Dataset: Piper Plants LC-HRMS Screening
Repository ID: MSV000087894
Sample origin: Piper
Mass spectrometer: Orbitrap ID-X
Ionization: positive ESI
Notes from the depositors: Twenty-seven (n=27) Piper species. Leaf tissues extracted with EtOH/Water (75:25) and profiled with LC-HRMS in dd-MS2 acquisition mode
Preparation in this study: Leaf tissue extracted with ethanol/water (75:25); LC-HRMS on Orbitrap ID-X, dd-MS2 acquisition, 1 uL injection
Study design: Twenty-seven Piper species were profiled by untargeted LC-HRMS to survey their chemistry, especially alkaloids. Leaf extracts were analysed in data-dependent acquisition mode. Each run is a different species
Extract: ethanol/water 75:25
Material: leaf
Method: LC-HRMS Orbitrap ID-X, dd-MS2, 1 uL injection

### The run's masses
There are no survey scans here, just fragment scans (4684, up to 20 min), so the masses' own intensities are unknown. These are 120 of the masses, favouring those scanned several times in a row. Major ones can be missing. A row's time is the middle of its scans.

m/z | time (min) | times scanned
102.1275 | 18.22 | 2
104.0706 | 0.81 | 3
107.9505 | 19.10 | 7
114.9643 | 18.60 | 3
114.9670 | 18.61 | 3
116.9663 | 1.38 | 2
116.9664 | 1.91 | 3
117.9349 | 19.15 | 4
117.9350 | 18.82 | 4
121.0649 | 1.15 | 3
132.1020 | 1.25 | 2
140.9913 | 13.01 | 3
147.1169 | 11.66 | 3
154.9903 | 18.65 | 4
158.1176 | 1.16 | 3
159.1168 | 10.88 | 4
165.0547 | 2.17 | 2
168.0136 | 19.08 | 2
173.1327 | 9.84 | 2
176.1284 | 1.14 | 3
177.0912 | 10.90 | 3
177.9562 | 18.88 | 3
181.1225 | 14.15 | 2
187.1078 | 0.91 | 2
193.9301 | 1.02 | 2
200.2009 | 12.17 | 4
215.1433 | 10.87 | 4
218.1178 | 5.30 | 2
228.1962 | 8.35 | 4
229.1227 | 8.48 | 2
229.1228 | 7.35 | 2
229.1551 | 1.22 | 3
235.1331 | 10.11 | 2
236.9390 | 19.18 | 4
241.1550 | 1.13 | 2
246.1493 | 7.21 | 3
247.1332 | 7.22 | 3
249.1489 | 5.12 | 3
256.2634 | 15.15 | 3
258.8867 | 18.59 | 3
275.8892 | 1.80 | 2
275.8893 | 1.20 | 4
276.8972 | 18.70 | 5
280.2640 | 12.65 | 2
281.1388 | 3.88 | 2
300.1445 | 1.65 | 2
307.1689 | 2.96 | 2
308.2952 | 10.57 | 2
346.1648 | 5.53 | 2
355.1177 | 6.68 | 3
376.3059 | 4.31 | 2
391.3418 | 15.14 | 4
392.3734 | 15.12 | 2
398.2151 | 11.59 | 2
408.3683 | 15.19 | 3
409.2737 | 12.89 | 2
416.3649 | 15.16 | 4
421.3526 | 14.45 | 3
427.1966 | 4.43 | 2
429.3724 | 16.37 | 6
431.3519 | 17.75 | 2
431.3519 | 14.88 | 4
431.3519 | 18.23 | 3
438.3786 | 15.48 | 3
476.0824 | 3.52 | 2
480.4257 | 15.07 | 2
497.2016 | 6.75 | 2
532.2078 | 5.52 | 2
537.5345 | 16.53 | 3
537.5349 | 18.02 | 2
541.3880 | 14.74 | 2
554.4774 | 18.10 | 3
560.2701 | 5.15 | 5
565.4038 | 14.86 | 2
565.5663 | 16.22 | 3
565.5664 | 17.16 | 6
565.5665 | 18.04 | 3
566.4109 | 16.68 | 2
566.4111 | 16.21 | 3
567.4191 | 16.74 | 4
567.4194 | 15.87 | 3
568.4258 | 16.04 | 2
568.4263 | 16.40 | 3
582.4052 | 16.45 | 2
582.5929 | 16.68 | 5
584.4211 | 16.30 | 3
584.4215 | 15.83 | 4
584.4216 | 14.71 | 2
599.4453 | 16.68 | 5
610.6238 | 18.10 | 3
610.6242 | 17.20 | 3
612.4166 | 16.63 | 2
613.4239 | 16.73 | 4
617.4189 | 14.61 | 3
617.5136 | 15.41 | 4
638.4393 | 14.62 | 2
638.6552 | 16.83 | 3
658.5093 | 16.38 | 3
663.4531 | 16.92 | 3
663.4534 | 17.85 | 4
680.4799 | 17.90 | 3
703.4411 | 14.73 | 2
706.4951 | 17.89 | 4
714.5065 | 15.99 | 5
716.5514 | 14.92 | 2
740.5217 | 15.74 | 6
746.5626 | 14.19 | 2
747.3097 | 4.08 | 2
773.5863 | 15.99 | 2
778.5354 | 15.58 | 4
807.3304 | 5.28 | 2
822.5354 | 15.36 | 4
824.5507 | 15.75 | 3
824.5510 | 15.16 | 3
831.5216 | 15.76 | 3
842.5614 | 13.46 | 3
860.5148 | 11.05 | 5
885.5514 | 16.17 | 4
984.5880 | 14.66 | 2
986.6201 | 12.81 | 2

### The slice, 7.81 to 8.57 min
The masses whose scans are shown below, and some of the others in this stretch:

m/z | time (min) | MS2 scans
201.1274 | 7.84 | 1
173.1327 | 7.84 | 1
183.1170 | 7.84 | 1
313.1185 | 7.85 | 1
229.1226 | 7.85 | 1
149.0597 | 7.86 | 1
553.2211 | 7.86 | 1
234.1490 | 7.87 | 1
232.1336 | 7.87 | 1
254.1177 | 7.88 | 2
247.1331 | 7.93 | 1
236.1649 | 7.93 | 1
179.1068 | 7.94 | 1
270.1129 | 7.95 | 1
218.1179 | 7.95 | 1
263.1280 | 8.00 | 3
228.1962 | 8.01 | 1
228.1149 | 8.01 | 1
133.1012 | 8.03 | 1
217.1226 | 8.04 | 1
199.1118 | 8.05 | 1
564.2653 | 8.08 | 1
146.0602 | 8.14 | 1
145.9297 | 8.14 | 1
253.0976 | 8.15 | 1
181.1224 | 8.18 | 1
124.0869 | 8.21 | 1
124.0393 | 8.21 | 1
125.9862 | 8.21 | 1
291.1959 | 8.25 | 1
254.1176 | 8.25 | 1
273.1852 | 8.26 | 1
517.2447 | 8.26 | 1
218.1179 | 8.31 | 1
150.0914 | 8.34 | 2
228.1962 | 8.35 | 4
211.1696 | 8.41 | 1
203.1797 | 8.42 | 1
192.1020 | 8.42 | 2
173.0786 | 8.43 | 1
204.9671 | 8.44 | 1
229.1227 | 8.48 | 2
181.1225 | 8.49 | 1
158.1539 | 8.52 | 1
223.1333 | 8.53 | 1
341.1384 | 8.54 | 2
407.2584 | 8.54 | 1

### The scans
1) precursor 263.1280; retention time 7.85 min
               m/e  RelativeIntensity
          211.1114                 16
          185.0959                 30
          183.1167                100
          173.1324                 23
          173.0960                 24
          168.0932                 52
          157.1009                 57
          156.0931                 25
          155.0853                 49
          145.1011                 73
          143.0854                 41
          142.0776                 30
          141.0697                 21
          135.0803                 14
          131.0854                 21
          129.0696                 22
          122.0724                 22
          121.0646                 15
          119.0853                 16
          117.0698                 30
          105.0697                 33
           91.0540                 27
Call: Ion formula C15H19O4+; adduct and structure open.
Assigned peaks:
- 185.0959 C13H13O+ (C2H6O3 lost)
- 183.1167 C14H15+ (CH4O4 lost)
- 173.1324 C13H17+ (C2H2O4 lost)
- 173.0960 C12H13O+ (C3H6O3 lost)
- 168.0932 C13H12+•
- 157.1009 C12H13+ (C3H6O4 lost)
- 156.0931 C12H12+•
- 155.0853 C12H11+ (C3H8O4 lost)
- 145.1011 C11H13+ (C4H6O4 lost)
- 143.0854 C11H11+ (C4H8O4 lost)
- 142.0776 C11H10+•
- 141.0697 C11H9+ (C4H10O4 lost)
- 135.0803 C9H11O+ (C6H8O3 lost)
- 131.0854 C10H11+ (C5H8O4 lost)
- 129.0696 C10H9+ (C5H10O4 lost)
- 122.0724 C8H10O+•
- 121.0646 C8H9O+ (C7H10O3 lost)
- 119.0853 C9H11+ (C6H8O4 lost)
- 117.0698 C9H9+ (C6H10O4 lost)
- 105.0697 C8H9+ (C7H10O4 lost)
- 91.0540 C7H7+ (C8H12O4 lost)

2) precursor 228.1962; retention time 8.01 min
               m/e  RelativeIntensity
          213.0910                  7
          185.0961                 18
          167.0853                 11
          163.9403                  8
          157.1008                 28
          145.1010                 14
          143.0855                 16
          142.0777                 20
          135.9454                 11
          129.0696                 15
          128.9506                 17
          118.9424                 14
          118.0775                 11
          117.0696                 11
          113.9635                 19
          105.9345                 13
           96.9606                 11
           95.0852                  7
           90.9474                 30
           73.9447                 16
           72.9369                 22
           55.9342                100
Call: Tentative composition C13H26NO2+. Much of the strong signal is not assigned to this ion.

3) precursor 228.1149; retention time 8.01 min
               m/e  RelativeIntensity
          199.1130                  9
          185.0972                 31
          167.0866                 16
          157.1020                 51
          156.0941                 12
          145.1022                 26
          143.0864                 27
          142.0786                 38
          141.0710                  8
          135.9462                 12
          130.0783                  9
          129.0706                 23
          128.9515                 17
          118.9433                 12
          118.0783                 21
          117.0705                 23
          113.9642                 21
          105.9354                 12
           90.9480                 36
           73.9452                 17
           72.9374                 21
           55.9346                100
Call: No formula scored well. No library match.

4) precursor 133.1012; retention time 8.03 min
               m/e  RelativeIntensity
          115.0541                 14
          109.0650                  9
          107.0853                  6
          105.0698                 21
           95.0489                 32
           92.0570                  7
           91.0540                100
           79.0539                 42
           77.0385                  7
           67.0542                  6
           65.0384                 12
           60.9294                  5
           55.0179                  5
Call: Ion formula C10H13+; adduct and structure open.
Assigned peaks:
- 107.0853 C8H11+ (C2H2 lost)
- 105.0698 C8H9+ (C2H4 lost)
- 91.0540 C7H7+ (C3H6 lost)
- 79.0539 C6H7+ (C4H6 lost)
- 77.0385 C6H5+ (C4H8 lost)
- 67.0542 C5H7+ (C5H6 lost)
- 65.0384 C5H5+ (C5H8 lost)

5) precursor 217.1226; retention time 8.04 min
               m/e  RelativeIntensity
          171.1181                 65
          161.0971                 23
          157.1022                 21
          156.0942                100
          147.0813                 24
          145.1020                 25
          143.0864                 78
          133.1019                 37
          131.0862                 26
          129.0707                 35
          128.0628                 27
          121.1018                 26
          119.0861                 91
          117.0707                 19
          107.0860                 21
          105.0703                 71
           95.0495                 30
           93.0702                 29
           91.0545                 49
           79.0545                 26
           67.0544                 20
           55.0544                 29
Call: Ion formula C14H17O2+; adduct and structure open. This scan alone may not settle the call.
Assigned peaks:
- 133.1019 C10H13+ (C4H4O2 lost)
- 131.0862 C10H11+ (C4H6O2 lost)
- 128.0628 C10H8+•
- 121.1018 C9H13+ (C5H4O2 lost)
- 119.0861 C9H11+ (C5H6O2 lost)
- 107.0860 C8H11+ (C6H6O2 lost)
- 105.0703 C8H9+ (C6H8O2 lost)
- 95.0495 C6H7O+ (C8H10O lost)
- 93.0702 C7H9+ (C7H8O2 lost)
- 91.0545 C7H7+ (C7H10O2 lost)
- 79.0545 C6H7+ (C8H10O2 lost)
- 67.0544 C5H7+ (C9H10O2 lost)
- 55.0544 C4H7+ (C10H10O2 lost)

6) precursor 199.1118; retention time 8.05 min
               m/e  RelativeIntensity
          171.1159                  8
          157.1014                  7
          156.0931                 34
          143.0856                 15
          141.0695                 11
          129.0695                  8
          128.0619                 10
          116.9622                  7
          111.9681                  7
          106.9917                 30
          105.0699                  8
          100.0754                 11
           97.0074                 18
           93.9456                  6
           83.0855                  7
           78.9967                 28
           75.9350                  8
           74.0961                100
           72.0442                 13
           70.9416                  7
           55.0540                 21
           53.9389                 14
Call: Ion formula C14H15O+; adduct and structure open. This ion alone may not settle the call. Much of the strong signal is not assigned to this ion.

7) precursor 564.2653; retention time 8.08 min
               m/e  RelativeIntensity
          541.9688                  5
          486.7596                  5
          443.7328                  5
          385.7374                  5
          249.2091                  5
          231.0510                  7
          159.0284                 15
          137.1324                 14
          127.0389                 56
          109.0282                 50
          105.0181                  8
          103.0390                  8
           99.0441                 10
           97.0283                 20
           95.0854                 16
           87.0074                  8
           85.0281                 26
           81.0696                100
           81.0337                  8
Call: Likely formula C25H38O13 ([M+NH4]+, ion C25H42NO13+).
Assigned peaks:
- 159.0284 C6H7O5+
- 137.1324 C10H17+
- 127.0389 C6H7O3+
- 109.0282 C6H5O2+
- 105.0181 C3H5O4+
- 103.0390 C4H7O3+
- 99.0441 C5H7O2+
- 97.0283 C5H5O2+
- 95.0854 C7H11+
- 87.0074 C3H3O3+
- 85.0281 C4H5O2+
- 81.0696 C6H9+
- 81.0337 C5H5O+

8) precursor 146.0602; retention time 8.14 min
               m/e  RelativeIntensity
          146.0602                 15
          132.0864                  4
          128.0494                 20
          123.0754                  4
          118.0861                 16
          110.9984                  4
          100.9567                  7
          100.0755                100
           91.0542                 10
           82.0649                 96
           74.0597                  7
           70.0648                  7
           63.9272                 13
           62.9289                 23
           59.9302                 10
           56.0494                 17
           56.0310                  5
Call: Ion formula C9H8NO+; adduct and structure open. Much of the strong signal is not assigned to this ion.

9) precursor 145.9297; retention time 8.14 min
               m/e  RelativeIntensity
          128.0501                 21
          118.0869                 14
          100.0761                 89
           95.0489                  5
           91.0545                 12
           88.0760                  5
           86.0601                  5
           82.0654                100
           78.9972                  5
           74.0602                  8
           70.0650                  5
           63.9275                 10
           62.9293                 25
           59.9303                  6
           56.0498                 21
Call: No formula scored well. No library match.

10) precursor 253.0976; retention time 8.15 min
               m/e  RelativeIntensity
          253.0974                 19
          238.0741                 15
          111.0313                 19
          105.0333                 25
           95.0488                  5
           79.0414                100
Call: Likely formula C15H12N2O2 ([M+H]+, ion C15H13N2O2+).
Candidates for C15H12N2O2 [M+H]+, with the chance of each:
- O-Methylaegelenin, COc1ccc(-c2cnc(-c3cccnc3)o2)cc1: 0.14
- 5-(4-methoxyphenyl)-2-pyridin-4-yl-1,3-oxazole, COc1ccc(-c2cnc(-c3ccncc3)o2)cc1: 0.05
- other: 0.81
Assigned peaks:
- 253.0974 C15H13N2O2+ precursor
- 238.0741 C14H10N2O2+•
- 111.0313 C5H5NO2+•
- 105.0333 C7H5O+ (C8H8N2O lost)
- 95.0488 C6H7O+ (C9H6N2O lost)
- 79.0414 C5H5N+•

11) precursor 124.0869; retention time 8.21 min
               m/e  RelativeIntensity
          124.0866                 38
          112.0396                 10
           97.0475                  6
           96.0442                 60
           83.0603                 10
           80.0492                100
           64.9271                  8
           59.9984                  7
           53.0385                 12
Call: Likely formula C6H9N3 ([M+H]+, ion C6H10N3+).
Candidates for C6H9N3 [M+H]+, with the chance of each:
- benzene-1,3,5-triamine, Nc1cc(N)cc(N)c1: 0.12
- 2,5-dimethylpyrimidin-4-amine, Cc1ncc(C)c(N)n1: 0.05
- 2-amino-4,6-dimethylpyrimidine, Cc1cc(C)nc(N)n1: 0.04
- other: 0.79
Assigned peaks:
- 124.0866 C6H10N3+ precursor
- 83.0603 C4H7N2+ (C2H3N lost)
- 80.0492 C5H6N+ (CH4N2 lost)
- 53.0385 C4H5+ (C2H5N3 lost)

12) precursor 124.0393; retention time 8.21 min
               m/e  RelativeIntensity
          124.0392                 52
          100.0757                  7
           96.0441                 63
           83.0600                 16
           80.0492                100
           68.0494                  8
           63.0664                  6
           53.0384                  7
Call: Ion formula C6H6NO2+; adduct and structure open.
Assigned peaks:
- 124.0392 C6H6NO2+ precursor
- 96.0441 C5H6NO+ (CO lost)
- 80.0492 C5H6N+ (CO2 lost)
- 68.0494 C4H6N+ (C2O2 lost)
- 53.0384 C4H5+ (C2HNO2 lost)

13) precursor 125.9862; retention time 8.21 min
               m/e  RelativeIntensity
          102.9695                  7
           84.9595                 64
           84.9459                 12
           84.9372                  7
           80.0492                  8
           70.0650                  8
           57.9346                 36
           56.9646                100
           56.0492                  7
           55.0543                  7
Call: Reads as inorganic or metal-containing ion.

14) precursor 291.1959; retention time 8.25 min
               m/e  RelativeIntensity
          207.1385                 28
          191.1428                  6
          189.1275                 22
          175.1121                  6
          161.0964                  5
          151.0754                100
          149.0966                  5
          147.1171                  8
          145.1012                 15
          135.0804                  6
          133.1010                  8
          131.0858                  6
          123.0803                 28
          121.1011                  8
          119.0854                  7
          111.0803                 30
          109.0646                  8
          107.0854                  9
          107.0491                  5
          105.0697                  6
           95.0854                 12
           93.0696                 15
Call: Ion formula C18H27O3+; adduct and structure open.
Assigned peaks:
- 207.1385 C13H19O2+ (C5H8O lost)
- 191.1428 C13H19O+ (C5H8O2 lost)
- 189.1275 C13H17O+ (C5H10O2 lost)
- 175.1121 C12H15O+ (C6H12O2 lost)
- 161.0964 C11H13O+ (C7H14O2 lost)
- 151.0754 C9H11O2+ (C9H16O lost)
- 149.0966 C10H13O+ (C8H14O2 lost)
- 147.1171 C11H15+ (C7H12O3 lost)
- 145.1012 C11H13+ (C7H14O3 lost)
- 135.0804 C9H11O+ (C9H16O2 lost)
- 133.1010 C10H13+ (C8H14O3 lost)
- 131.0858 C10H11+ (C8H16O3 lost)
- 123.0803 C8H11O+ (C10H16O2 lost)
- 121.1011 C9H13+ (C9H14O3 lost)
- 119.0854 C9H11+ (C9H16O3 lost)
- 111.0803 C7H11O+ (C11H16O2 lost)
- 109.0646 C7H9O+ (C11H18O2 lost)
- 107.0854 C8H11+ (C10H16O3 lost)
- 107.0491 C7H7O+ (C11H20O2 lost)
- 105.0697 C8H9+ (C10H18O3 lost)
- 95.0854 C7H11+ (C11H16O3 lost)
- 93.0696 C7H9+ (C11H18O3 lost)

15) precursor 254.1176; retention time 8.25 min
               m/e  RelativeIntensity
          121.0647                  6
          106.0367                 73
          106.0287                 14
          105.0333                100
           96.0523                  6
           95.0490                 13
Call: Tentative composition C16H16NO2+.
Assigned peaks:
- 121.0647 C8H9O+ (C8H7NO lost)
- 106.0287 C6H4NO+ (C10H12O lost)
- 105.0333 C7H5O+ (C9H11NO lost)
- 95.0490 C6H7O+ (C10H9NO lost)

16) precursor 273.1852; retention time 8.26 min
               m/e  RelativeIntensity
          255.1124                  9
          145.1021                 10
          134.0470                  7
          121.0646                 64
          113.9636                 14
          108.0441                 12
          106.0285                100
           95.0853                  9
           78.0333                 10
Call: Ion formula C18H25O2+; adduct and structure open. This ion alone may not settle the call. Much of the strong signal is not assigned to this ion.

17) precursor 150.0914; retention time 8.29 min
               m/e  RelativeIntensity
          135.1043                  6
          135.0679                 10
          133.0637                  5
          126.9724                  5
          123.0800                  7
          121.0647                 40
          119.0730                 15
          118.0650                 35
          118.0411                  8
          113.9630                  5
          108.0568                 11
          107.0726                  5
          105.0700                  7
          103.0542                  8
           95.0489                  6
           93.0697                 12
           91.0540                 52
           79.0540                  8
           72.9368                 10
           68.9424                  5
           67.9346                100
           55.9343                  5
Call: Ion formula C9H12NO+; adduct and structure open.
Assigned peaks:
- 135.0679 C8H9NO+•
- 133.0637 C9H9O+ (NH3 lost)
- 123.0800 C8H11O+ (HCN lost)
- 121.0647 C8H9O+ (CH3N lost)
- 119.0730 C8H9N+•
- 118.0650 C8H8N+ (CH4O lost)
- 108.0568 C7H8O+•
- 105.0700 C8H9+ (CH3NO lost)
- 103.0542 C8H7+ (CH5NO lost)
- 95.0489 C6H7O+ (C3H5N lost)
- 93.0697 C7H9+ (C2H3NO lost)
- 91.0540 C7H7+ (C2H5NO lost)
- 79.0540 C6H7+ (C3H5NO lost)

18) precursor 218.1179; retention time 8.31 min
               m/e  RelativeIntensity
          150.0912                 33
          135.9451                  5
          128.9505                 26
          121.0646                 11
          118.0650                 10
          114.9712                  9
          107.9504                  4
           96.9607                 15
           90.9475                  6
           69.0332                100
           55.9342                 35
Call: Ion formula C13H16NO2+; adduct and structure open. Likely class: Phenol ethers.
Candidates for C13H17NO3 [M+H-H2O]+, with the chance of each:
- COc1ccc(C(O)CNC(=O)C2CC2)cc1: 0.07
- COc1ccccc1C(O)CNC(=O)C1CC1: 0.03
- other: 0.90
Assigned peaks:
- 150.0912 C9H12NO+ (C4H4O lost)
- 121.0646 C8H9O+ (C5H7NO lost)
- 118.0650 C8H8N+ (C5H8O2 lost)
- 69.0332 C4H5O+ (C9H11NO lost)

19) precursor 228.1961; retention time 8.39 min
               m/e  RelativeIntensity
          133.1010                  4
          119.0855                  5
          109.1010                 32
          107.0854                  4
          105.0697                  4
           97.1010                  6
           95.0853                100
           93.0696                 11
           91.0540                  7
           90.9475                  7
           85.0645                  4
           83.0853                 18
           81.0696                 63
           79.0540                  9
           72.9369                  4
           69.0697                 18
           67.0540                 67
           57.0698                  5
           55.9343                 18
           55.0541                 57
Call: Ion formula C13H26NO2+; adduct and structure open.
Assigned peaks:
- 133.1010 C10H13+
- 119.0855 C9H11+
- 109.1010 C8H13+ (C5H13NO2 lost)
- 107.0854 C8H11+
- 105.0697 C8H9+
- 97.1010 C7H13+ (C6H13NO2 lost)
- 95.0853 C7H11+ (C6H15NO2 lost)
- 93.0696 C7H9+
- 91.0540 C7H7+
- 85.0645 C5H9O+ (C8H17NO lost)
- 83.0853 C6H11+ (C7H15NO2 lost)
- 81.0696 C6H9+ (C7H17NO2 lost)
- 79.0540 C6H7+
- 69.0697 C5H9+ (C8H17NO2 lost)
- 67.0540 C5H7+ (C8H19NO2 lost)
- 57.0698 C4H9+ (C9H17NO2 lost)
- 55.0541 C4H7+ (C9H19NO2 lost)

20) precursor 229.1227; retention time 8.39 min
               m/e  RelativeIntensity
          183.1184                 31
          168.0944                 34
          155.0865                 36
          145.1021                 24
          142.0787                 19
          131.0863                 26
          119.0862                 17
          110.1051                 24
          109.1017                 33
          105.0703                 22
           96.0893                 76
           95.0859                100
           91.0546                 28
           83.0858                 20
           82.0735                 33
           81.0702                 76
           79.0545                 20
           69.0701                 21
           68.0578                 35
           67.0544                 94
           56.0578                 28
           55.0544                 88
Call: Ion formula C15H17O2+; adduct and structure open.
Assigned peaks:
- 119.0862 C9H11+ (C6H6O2 lost)
- 109.1017 C8H13+ (C7H4O2 lost)
- 105.0703 C8H9+ (C7H8O2 lost)
- 95.0859 C7H11+ (C8H6O2 lost)
- 91.0546 C7H7+ (C8H10O2 lost)
- 83.0858 C6H11+ (C9H6O2 lost)
- 81.0702 C6H9+ (C9H8O2 lost)
- 79.0545 C6H7+ (C9H10O2 lost)
- 69.0701 C5H9+ (C10H8O2 lost)
- 67.0544 C5H7+ (C10H10O2 lost)
- 55.0544 C4H7+ (C11H10O2 lost)

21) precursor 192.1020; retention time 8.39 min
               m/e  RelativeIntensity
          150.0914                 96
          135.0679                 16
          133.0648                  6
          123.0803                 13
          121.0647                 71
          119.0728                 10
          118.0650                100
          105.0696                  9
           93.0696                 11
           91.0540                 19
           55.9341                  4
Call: Ion formula C11H14NO2+; adduct and structure open.
Assigned peaks:
- 150.0914 C9H12NO+ (C2H2O lost)
- 135.0679 C8H9NO+•
- 133.0648 C9H9O+ (C2H5NO lost)
- 123.0803 C8H11O+ (C3H3NO lost)
- 121.0647 C8H9O+ (C3H5NO lost)
- 118.0650 C8H8N+ (C3H6O2 lost)
- 105.0696 C8H9+ (C3H5NO2 lost)
- 93.0696 C7H9+ (C4H5NO2 lost)
- 91.0540 C7H7+ (C4H7NO2 lost)

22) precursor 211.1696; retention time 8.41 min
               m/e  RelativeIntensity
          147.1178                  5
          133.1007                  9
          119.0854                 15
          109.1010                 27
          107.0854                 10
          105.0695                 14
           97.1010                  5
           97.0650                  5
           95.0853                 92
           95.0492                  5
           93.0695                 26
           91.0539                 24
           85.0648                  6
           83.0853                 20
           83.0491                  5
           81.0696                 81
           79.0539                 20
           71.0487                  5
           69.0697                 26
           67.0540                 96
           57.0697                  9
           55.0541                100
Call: Ion formula C13H23O2+; adduct and structure open.
Assigned peaks:
- 133.1007 C10H13+
- 109.1010 C8H13+ (C5H10O2 lost)
- 107.0854 C8H11+ (C5H12O2 lost)
- 105.0695 C8H9+
- 97.1010 C7H13+ (C6H10O2 lost)
- 97.0650 C6H9O+ (C7H14O lost)
- 95.0853 C7H11+ (C6H12O2 lost)
- 95.0492 C6H7O+ (C7H16O lost)
- 93.0695 C7H9+ (C6H14O2 lost)
- 91.0539 C7H7+
- 85.0648 C5H9O+ (C8H14O lost)
- 83.0853 C6H11+ (C7H12O2 lost)
- 83.0491 C5H7O+ (C8H16O lost)
- 81.0696 C6H9+ (C7H14O2 lost)
- 79.0539 C6H7+ (C7H16O2 lost)
- 71.0487 C4H7O+ (C9H16O lost)
- 69.0697 C5H9+ (C8H14O2 lost)
- 67.0540 C5H7+ (C8H16O2 lost)
- 57.0697 C4H9+ (C9H14O2 lost)
- 55.0541 C4H7+ (C9H16O2 lost)

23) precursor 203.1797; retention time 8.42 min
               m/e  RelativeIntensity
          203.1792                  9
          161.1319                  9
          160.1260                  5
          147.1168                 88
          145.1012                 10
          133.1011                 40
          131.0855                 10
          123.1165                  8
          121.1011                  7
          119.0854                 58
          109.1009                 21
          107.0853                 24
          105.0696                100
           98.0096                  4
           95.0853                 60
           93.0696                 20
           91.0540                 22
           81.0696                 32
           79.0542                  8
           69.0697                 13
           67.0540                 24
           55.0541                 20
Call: Ion formula C15H23+; adduct and structure open.
Assigned peaks:
- 203.1792 C15H23+ precursor
- 161.1319 C12H17+ (C3H6 lost)
- 147.1168 C11H15+ (C4H8 lost)
- 145.1012 C11H13+ (C4H10 lost)
- 133.1011 C10H13+ (C5H10 lost)
- 131.0855 C10H11+ (C5H12 lost)
- 123.1165 C9H15+ (C6H8 lost)
- 121.1011 C9H13+ (C6H10 lost)
- 119.0854 C9H11+ (C6H12 lost)
- 109.1009 C8H13+ (C7H10 lost)
- 107.0853 C8H11+ (C7H12 lost)
- 105.0696 C8H9+ (C7H14 lost)
- 95.0853 C7H11+ (C8H12 lost)
- 93.0696 C7H9+ (C8H14 lost)
- 91.0540 C7H7+ (C8H16 lost)
- 81.0696 C6H9+ (C9H14 lost)
- 79.0542 C6H7+ (C9H16 lost)
- 69.0697 C5H9+ (C10H14 lost)
- 67.0540 C5H7+ (C10H16 lost)
- 55.0541 C4H7+ (C11H16 lost)

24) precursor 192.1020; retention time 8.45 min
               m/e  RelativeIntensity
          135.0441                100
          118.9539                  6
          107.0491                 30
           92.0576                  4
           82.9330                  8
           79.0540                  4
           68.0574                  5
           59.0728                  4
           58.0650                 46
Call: Ion formula C11H14NO2+; adduct and structure open.
Assigned peaks:
- 135.0441 C8H7O2+ (C3H7N lost)
- 107.0491 C7H7O+ (C4H7NO lost)
- 79.0540 C6H7+ (C5H7NO2 lost)
- 58.0650 C3H8N+ (C8H6O2 lost)

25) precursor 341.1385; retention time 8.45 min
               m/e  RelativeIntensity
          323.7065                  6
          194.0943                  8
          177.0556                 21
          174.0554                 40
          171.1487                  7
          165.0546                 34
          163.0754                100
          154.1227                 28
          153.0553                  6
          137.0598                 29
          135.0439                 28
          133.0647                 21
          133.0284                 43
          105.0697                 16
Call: Ion formula C20H21O5+; adduct and structure open.
Candidates for C20H20O5 [M+H]+, with the chance of each:
- Futoenone, COC1=CC23CC(CC(c4ccc5c(c4)OCO5)C2C)OC3=CC1=O: 0.06
- Burchellin, C=CCC12C=C(OC)C(=O)C=C1OC(c1ccc3c(c1)OCO3)C2C: 0.04
- C=CCC12C(=O)C=C(OC)C(=O)C1C(c1ccc3c(c1)OCO3)C2C: 0.03
- other: 0.87
Assigned peaks:
- 165.0546 C9H9O3+ (C11H12O2 lost)
- 163.0754 C10H11O2+ (C10H10O3 lost)
- 153.0553 C8H9O3+ (C12H12O2 lost)
- 137.0598 C8H9O2+
- 135.0439 C8H7O2+
- 133.0647 C9H9O+
- 133.0284 C8H5O2+
- 105.0697 C8H9+

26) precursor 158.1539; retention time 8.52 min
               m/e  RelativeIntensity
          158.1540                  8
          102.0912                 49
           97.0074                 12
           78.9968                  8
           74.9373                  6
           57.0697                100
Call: Likely formula C9H19NO ([M+H]+, ion C9H20NO+).
Assigned peaks:
- 158.1540 C9H20NO+ precursor
- 102.0912 C5H12NO+ (C4H8 lost)
- 57.0697 C4H9+ (C5H11NO lost)

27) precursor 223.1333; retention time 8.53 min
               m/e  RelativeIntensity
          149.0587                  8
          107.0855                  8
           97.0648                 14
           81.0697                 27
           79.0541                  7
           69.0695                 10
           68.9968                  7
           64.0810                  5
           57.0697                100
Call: Likely formula C13H18O3 ([M+H]+, ion C13H19O3+).
Assigned peaks:
- 149.0587 C9H9O2+ (C4H10O lost)
- 107.0855 C8H11+ (C5H8O3 lost)
- 97.0648 C6H9O+ (C7H10O2 lost)
- 81.0697 C6H9+ (C7H10O3 lost)
- 79.0541 C6H7+ (C7H12O3 lost)
- 69.0695 C5H9+ (C8H10O3 lost)
- 68.9968 C3HO2+ (C10H18O lost)
- 57.0697 C4H9+ (C9H10O3 lost)

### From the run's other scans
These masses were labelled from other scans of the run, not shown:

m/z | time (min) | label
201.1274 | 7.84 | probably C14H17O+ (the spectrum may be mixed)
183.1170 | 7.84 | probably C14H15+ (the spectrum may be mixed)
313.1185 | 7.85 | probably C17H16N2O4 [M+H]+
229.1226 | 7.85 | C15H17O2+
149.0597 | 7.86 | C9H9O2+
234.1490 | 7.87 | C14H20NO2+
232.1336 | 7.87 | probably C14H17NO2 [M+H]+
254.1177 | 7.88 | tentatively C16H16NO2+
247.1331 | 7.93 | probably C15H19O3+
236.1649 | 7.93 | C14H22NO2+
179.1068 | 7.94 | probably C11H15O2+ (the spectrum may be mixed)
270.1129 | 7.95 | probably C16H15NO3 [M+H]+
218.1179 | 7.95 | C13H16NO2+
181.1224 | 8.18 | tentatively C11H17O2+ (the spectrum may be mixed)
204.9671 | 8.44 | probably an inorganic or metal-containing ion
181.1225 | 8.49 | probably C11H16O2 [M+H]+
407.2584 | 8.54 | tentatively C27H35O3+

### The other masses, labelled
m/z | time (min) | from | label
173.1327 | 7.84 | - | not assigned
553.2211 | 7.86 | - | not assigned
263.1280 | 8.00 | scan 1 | C15H19O4+
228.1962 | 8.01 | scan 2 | tentatively C13H26NO2+ (the spectrum may be mixed)
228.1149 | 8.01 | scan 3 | not assigned
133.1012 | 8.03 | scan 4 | C10H13+
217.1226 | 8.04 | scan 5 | probably C14H17O2+
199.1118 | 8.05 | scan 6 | probably C14H15O+ (the spectrum may be mixed)
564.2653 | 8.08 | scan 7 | probably C25H38O13 [M+NH4]+
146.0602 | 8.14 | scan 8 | probably C9H8NO+ (the spectrum may be mixed)
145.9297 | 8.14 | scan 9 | not assigned
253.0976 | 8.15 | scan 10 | probably C15H12N2O2 [M+H]+
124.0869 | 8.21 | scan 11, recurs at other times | probably C6H9N3 [M+H]+ (perhaps background, or a peak's tail)
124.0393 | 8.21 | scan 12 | C6H6NO2+
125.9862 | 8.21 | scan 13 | probably an inorganic or metal-containing ion
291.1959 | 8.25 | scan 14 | C18H27O3+
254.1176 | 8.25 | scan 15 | tentatively C16H16NO2+
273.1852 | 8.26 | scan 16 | probably C18H25O2+ (the spectrum may be mixed)
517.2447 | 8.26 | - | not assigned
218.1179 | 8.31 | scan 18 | C13H16NO2+
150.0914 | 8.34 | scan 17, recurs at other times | C9H12NO+ (perhaps background, or a peak's tail)
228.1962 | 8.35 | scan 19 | C13H26NO2+
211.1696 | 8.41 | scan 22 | C13H23O2+
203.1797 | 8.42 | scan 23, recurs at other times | C15H23+ (perhaps background, or a peak's tail)
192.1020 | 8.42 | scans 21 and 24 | C11H14NO2+
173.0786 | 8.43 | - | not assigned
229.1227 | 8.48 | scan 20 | C15H17O2+
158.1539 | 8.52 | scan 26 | probably C9H19NO [M+H]+
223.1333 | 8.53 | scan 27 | probably C13H18O3 [M+H]+
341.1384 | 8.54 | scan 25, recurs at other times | C20H21O5+ (perhaps background, or a peak's tail)